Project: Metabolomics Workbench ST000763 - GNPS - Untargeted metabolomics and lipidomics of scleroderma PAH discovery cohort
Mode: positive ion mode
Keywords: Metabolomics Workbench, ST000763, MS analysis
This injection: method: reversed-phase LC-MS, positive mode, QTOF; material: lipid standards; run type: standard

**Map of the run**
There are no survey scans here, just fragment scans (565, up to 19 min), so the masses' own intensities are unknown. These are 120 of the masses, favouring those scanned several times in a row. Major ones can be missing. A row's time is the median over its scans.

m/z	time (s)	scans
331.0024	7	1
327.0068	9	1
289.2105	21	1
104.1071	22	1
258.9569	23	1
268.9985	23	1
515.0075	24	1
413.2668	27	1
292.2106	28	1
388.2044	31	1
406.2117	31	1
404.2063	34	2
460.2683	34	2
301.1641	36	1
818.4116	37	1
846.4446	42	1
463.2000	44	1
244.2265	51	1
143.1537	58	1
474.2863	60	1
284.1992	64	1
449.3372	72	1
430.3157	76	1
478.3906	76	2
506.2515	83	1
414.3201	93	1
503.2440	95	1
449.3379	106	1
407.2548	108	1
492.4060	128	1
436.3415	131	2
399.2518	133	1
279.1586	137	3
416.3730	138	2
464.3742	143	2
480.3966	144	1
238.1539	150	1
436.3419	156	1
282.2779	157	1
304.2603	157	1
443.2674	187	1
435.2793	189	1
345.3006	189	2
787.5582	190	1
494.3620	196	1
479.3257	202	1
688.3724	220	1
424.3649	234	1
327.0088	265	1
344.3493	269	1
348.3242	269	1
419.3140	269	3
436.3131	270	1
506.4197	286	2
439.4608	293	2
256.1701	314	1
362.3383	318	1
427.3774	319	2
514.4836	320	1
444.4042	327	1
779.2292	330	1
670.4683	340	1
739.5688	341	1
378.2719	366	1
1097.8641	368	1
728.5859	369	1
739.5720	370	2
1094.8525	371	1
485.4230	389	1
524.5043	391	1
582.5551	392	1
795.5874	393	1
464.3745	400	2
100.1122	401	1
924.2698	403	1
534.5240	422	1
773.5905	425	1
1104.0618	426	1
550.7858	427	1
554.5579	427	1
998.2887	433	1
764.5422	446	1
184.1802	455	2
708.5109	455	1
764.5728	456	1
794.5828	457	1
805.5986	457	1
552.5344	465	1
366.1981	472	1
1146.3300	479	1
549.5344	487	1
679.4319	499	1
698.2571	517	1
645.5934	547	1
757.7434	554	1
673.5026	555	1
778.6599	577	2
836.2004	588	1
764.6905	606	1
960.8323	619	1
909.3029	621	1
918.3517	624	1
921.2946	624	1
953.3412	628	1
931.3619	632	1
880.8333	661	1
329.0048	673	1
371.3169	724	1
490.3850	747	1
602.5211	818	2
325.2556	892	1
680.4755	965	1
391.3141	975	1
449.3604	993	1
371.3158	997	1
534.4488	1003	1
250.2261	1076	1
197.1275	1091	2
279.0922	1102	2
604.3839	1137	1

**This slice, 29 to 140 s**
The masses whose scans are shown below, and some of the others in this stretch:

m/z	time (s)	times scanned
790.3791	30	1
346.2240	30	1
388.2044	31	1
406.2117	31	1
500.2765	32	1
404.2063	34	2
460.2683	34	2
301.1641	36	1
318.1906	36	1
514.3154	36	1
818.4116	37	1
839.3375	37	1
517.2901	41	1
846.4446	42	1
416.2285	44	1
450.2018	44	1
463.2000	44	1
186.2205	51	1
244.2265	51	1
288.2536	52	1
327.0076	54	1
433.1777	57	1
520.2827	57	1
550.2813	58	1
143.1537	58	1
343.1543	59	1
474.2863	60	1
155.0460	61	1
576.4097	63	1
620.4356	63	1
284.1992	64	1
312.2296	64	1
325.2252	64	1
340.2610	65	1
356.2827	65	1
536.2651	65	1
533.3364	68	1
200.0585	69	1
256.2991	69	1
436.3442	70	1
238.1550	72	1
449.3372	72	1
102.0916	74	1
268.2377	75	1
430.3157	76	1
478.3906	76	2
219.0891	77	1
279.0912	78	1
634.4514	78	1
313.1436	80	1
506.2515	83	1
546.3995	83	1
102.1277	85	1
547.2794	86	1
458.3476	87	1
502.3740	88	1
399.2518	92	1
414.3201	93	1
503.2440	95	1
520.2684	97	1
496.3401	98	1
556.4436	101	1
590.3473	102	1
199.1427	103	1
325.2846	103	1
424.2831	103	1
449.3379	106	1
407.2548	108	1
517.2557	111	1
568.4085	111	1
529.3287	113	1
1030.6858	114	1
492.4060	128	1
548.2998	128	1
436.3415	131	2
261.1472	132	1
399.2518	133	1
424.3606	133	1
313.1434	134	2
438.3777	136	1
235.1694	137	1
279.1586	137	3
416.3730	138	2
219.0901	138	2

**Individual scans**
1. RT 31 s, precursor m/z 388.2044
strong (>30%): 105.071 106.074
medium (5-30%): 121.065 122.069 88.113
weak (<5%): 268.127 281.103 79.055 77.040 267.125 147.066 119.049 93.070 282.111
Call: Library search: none. Formula: undetermined. Small ions: 121.065 C8H9O+, 105.071 C8H9+, 88.113 C5H14N+.

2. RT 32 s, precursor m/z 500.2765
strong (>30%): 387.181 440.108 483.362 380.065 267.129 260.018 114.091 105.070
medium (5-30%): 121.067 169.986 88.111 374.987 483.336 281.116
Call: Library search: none. Formula: undetermined. Small ions: 105.070 C8H9+.

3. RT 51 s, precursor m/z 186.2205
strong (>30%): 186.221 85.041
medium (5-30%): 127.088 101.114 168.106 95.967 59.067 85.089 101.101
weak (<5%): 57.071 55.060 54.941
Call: Best ion formula, uncertain: C12H28N+. This scan alone may not settle the call.

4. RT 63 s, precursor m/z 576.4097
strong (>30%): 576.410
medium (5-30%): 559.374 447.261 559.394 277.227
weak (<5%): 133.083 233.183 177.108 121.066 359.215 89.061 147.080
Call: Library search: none. Formula: undetermined. Small ions: 121.066 C8H9O+, 89.061 C4H9O2+.

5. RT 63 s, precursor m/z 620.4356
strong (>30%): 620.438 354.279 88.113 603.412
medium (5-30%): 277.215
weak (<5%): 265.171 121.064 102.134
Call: Tentatively Igepal CA, CC(C)(C)CC(C)(C)c1ccc(OCCOCCOCCOCCOCCOCCOCCOCCOCCO)cc1 (C32H58O10, [M+NH4]+). Confidence 0.62. Class: Benzene and substituted derivatives. This scan alone may not settle the call.
Annotated peaks: 603.412 C32H59O10+ loss of NH3 | 620.438 C32H62NO10+ (precursor)
Candidates for C32H58O10 [M+NH4]+, with the chance of each: 0.62 Igepal CA, CC(C)(C)CC(C)(C)c1ccc(OCCOCCOCCOCCOCCOCCOCCOCCOCCO)cc1 | 0.06 CCCCCCCCc1ccc(OCCOCCOCCOCCOCCOCCOCCOCCOCCO)cc1 | 0.32 not listed

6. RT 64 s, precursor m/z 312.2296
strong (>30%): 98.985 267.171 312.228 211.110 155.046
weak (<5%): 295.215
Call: C14H35NO4P+; most likely C14H31O4P as [M+NH4]+. No structure assigned. Confidence 0.71. Class: Organic phosphoric acids and derivatives.
Annotated peaks: 98.985 H4O4P+ | 155.046 C4H12O4P+ loss of C10H23N | 211.110 C8H20O4P+ loss of C6H15N | 312.228 C14H35NO4P+ (precursor)
Candidates for C14H31O4P [M+NH4]+, with the chance of each: 0.11 dibutyl hexyl phosphate, CCCCCCOP(=O)(OCCCC)OCCCC | 0.04 butyl ethyl octyl phosphate, CCCCCCCCOP(=O)(OCC)OCCCC | 0.85 not listed

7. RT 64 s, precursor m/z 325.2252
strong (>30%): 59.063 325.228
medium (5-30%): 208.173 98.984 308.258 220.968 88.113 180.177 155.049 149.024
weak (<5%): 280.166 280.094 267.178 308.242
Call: Best ion formula, uncertain: C14H34N2O4P+. Another ion of the same compound would help confirm this.

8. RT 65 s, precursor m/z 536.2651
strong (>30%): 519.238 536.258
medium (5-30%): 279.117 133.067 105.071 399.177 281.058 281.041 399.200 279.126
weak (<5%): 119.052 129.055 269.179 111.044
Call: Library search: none. Formula: undetermined. Mass differences fit NH3 to 519.238. Small ions: 105.071 C8H9+.

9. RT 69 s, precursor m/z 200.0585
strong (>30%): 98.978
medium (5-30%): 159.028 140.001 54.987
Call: Reads as calcium adduct ion (CaC7H14NO3+). Confidence 0.58.

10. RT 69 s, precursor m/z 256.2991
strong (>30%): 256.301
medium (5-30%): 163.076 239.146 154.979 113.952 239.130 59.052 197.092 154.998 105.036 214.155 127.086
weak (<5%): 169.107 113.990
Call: The ion is C17H38N+. This scan alone may not settle the call. Some main peaks are unassigned, so the spectrum may be mixed.

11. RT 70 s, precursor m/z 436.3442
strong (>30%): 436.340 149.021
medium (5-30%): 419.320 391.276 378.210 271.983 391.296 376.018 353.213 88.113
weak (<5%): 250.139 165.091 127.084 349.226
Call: Best ion formula, uncertain: C26H46NO4+. This scan alone may not settle the call.

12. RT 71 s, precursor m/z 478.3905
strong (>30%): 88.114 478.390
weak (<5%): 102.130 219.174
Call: Best ion formula, uncertain: C29H52NO4+. This scan alone may not settle the call.

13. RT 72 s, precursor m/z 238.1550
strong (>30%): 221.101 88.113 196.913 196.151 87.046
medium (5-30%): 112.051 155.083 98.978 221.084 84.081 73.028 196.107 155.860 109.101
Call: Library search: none. Formula: undetermined. Small ions: 109.101 C8H13+, 88.113 C5H14N+, 84.081 C5H10N+, 73.028 C3H5O2+. Commonly read as 84.081 (lysine or pipecolate immonium), though other structures fit.

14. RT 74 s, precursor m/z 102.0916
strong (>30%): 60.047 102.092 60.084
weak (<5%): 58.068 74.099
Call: Best ion formula, uncertain: C5H12NO+.

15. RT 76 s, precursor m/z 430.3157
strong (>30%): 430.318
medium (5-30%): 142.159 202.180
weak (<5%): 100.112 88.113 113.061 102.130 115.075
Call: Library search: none. Formula candidates: C23H44NO6+ 0.78. Top candidate: [M+H]+ of C23H43NO6. Under C23H44NO6+: assigned ions: 202.180 C11H24NO2+, 142.159 C9H20N+, 115.075 C6H11O2+, 113.061 C6H9O2+, 100.112 C6H14N+, 88.113 C5H14N+.

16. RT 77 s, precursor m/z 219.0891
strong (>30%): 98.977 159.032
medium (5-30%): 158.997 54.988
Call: Reads as metal adduct ion. Confidence 0.71.

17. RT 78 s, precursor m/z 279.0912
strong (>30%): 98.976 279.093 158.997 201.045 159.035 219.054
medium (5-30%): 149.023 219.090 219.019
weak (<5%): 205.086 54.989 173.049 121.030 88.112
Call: Reads as metal adduct ion. Confidence 0.56.

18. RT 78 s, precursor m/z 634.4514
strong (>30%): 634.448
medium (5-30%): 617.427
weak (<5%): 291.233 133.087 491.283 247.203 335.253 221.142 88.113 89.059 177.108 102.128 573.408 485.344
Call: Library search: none. Formula: undetermined. Mass differences fit NH3 to 617.427. Small ions: 133.087 C6H13O3+, 102.128 C6H16N+, 89.059 C4H9O2+, 88.113 C5H14N+. Commonly read as 133.087 (polyethylene glycol unit), though other structures fit.

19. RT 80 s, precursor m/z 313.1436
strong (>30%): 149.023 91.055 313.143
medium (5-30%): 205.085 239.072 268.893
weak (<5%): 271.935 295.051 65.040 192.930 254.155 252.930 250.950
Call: [M+H]+ of C19H20O4; probably Benzyl butyl phthalate, CCCCOC(=O)c1ccccc1C(=O)OCc1ccccc1 or a near isomer. Confidence 0.80. Class: Benzene and substituted derivatives. This scan alone may not settle the call.
Annotated peaks: 91.055 C7H7+ | 149.023 C8H5O3+ loss of C11H16O | 239.072 C15H11O3+ loss of C4H10O | 313.143 C19H21O4+ (precursor)

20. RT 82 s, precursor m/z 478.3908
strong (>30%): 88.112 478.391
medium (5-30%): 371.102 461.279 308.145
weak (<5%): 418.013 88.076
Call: The ion is C29H52NO4+. This scan alone may not settle the call. Confidence 0.91.
Annotated peaks: 88.112 C5H14N+ | 478.391 C29H52NO4+ (precursor)

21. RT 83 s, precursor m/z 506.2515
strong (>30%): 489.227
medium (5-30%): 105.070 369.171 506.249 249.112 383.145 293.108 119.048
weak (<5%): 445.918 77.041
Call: Best ion formula, uncertain: C30H36NO6+. Confidence 0.57.
Annotated peaks: 105.070 C8H9+ | 249.112 C14H17O4+ | 369.171 C22H25O5+ loss of C8H11NO | 489.227 C30H33O6+ loss of NH3

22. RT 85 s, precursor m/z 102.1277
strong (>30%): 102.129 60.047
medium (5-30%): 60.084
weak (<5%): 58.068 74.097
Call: Best ion formula, uncertain: C6H16N+.

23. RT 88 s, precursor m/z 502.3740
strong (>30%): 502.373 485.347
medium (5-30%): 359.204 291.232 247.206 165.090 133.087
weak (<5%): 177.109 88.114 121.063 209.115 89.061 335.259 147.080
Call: C27H52NO7+; most likely C27H48O7 as [M+NH4]+. No structure assigned. This scan alone may not settle the call. Confidence 0.90.
Annotated peaks: 247.206 C17H27O+ | 485.347 C27H49O7+ loss of NH3 | 502.373 C27H52NO7+ (precursor)
Candidates for C27H48O7 [M+NH4]+, with the chance of each: 0.29 CCCCCCC(C)(C)c1ccc(OCCOCCOCCOCCOCCOCCO)cc1 | 0.10 CCCCCCCCCc1ccc(OCCOCCOCCOCCOCCOCCO)cc1 | 0.03 CCC(C)CCC(CC)c1ccc(OCCOCCOCCOCCOCCOCCO)cc1 | 0.58 not listed

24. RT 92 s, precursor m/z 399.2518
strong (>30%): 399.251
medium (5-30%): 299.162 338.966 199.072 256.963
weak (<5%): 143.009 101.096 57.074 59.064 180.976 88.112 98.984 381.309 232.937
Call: [M+H]+ of C18H39O7P, probably Tri(butoxyethyl)phosphate, CCCCOCCOP(=O)(OCCOCCCC)OCCOCCCC. Confidence 0.80. Class: Organic phosphoric acids and derivatives.
Annotated peaks: 101.096 C6H13O+ (*CCOCCCC) | 199.072 C6H16O5P+ | 299.162 C12H28O6P+ (*OP(=O)(OCCOCCCC)OCCOCCCC) | 399.251 C18H40O7P+ (precursor)
Candidates for C18H39O7P [M+H]+, with the chance of each: 0.80 Tri(butoxyethyl)phosphate, CCCCOCCOP(=O)(OCCOCCCC)OCCOCCCC | 0.20 not listed

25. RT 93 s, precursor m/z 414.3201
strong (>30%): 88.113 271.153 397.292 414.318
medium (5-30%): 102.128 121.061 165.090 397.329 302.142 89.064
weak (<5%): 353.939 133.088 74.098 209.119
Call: The ion is C23H44NO5+. This scan alone may not settle the call. Confidence 0.92.
Annotated peaks: 271.153 C14H23O5+ loss of C9H21N | 414.318 C23H44NO5+ (precursor)

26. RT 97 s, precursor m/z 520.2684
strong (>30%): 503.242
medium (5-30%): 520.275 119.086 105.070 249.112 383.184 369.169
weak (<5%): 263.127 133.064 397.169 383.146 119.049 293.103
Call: Best ion formula, uncertain: C31H38NO6+. Confidence 0.58.
Annotated peaks: 105.070 C8H9+ | 119.086 C9H11+ | 249.112 C14H17O4+ | 263.127 C15H19O4+ | 369.169 C22H25O5+ loss of C9H13NO | 503.242 C31H35O6+ loss of NH3 | 520.275 C31H38NO6+ (precursor)

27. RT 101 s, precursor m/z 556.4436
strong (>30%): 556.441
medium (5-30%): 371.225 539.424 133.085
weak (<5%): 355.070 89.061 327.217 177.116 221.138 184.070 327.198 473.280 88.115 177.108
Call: The ion is C28H62NO9+. This scan alone may not settle the call.

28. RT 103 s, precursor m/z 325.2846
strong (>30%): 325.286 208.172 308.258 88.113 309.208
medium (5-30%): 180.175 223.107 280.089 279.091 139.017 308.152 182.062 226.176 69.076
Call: The ion is C19H37N2O2+.

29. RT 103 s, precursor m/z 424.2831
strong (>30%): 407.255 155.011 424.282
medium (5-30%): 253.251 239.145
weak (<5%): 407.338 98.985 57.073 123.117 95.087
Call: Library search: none. Formula candidates: C20H43NO6P+ 0.37.

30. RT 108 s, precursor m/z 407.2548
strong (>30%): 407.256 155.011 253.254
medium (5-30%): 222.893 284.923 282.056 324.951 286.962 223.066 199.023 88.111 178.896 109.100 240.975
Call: Best ion formula, uncertain: C20H40O6P+.

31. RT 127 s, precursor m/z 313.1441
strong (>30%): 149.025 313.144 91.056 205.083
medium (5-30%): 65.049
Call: The ion is C19H21O4+. This scan alone may not settle the call. Some main peaks are unassigned, so the spectrum may be mixed.

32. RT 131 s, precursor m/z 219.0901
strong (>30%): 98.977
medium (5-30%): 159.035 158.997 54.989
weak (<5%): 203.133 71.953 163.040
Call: Reads as metal adduct ion. Confidence 0.71.

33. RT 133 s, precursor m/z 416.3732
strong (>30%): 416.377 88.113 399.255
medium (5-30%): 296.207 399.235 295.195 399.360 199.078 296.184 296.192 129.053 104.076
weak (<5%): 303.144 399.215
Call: Best ion formula, uncertain: C24H50NO4+.

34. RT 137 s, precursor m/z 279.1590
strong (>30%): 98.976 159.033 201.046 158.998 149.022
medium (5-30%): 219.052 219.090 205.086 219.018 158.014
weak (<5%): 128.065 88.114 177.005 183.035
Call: Reads as calcium adduct ion (CaC10H27N2O4+). Confidence 0.73.

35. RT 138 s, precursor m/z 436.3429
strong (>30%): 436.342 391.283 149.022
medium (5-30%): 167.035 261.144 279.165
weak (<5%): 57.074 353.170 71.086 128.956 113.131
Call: Best ion formula, uncertain: C26H46NO4+. This scan alone may not settle the call. Confidence 0.86.
Annotated peaks: 167.035 C8H7O4+ | 391.283 C24H39O4+ loss of C2H7N | 436.342 C26H46NO4+ (precursor)

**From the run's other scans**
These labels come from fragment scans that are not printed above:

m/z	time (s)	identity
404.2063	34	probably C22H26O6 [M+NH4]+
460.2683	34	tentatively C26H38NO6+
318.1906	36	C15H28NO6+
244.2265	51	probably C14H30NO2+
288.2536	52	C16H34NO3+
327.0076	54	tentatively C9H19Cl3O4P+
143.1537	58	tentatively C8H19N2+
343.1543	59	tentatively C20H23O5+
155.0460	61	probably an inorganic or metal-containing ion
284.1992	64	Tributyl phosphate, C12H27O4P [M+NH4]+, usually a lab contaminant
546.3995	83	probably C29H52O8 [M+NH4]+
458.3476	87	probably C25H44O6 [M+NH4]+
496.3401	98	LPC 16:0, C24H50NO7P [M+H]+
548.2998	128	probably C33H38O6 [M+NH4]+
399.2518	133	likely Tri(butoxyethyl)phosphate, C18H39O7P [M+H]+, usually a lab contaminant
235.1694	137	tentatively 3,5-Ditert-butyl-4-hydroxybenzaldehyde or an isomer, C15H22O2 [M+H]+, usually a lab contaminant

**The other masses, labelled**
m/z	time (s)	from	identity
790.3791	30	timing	probably [2M+NH4]+ of the molecule that gives 404.2063 (C22H26O6)
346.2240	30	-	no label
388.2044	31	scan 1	no label
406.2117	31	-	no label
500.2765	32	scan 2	no label
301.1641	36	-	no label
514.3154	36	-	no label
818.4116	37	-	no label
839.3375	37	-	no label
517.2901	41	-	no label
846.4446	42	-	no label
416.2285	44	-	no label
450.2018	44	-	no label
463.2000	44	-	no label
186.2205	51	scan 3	tentatively C12H28N+
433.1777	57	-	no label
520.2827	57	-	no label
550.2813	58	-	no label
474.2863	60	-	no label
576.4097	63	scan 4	no label
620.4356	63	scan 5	tentatively Igepal CA, C32H58O10 [M+NH4]+, usually a lab contaminant
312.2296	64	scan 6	probably C14H31O4P [M+NH4]+
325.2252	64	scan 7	tentatively C14H34N2O4P+
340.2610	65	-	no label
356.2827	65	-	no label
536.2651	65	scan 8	no label
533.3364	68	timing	probably [2M+H]+ of the molecule that gives 284.1992 (Tributyl phosphate), usually a lab contaminant
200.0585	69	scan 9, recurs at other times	probably a calcium adduct ion (perhaps background, or a peak's tail)
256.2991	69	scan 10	probably C17H38N+ (the spectrum may be mixed)
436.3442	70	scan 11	tentatively C26H46NO4+
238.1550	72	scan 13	no label
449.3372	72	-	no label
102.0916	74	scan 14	tentatively C5H12NO+
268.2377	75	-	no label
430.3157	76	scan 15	no label
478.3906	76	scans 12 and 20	tentatively C29H52NO4+
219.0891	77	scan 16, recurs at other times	probably a metal adduct ion (perhaps background, or a peak's tail)
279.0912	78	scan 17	probably a metal adduct ion
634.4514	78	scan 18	no label
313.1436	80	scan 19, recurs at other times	likely Benzyl butyl phthalate or an isomer, C19H20O4 [M+H]+, usually a lab contaminant (perhaps background, or a peak's tail)
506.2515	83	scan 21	tentatively C30H36NO6+
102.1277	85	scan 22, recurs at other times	tentatively C6H16N+ (perhaps background, or a peak's tail)
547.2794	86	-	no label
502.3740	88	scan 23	probably C27H48O7 [M+NH4]+
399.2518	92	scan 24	likely Tri(butoxyethyl)phosphate, C18H39O7P [M+H]+, usually a lab contaminant
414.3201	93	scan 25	probably C23H44NO5+
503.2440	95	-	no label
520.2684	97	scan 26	tentatively C31H38NO6+
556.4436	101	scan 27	probably C28H62NO9+
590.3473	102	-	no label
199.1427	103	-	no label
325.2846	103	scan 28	probably C19H37N2O2+
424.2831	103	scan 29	no label
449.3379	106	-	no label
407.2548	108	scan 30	tentatively C20H40O6P+
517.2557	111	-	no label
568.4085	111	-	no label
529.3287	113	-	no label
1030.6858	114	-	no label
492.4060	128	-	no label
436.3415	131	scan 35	tentatively C26H46NO4+
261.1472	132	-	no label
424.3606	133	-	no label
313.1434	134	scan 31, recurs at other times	probably C19H21O4+ (the spectrum may be mixed) (perhaps background, or a peak's tail)
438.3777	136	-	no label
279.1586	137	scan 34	probably a calcium adduct ion
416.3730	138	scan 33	tentatively C24H50NO4+
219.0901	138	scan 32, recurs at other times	probably a metal adduct ion (perhaps background, or a peak's tail)

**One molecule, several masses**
- At 34 s, 2 masses probably come from one molecule, C22H26O6: 404.2063 [M+NH4]+ and 790.3791 [2M+NH4]+.
- At 64 s, 2 masses probably come from one molecule, Tributyl phosphate (C12H27O4P), usually a lab contaminant: 284.1992 [M+NH4]+ and 533.3364 [2M+H]+.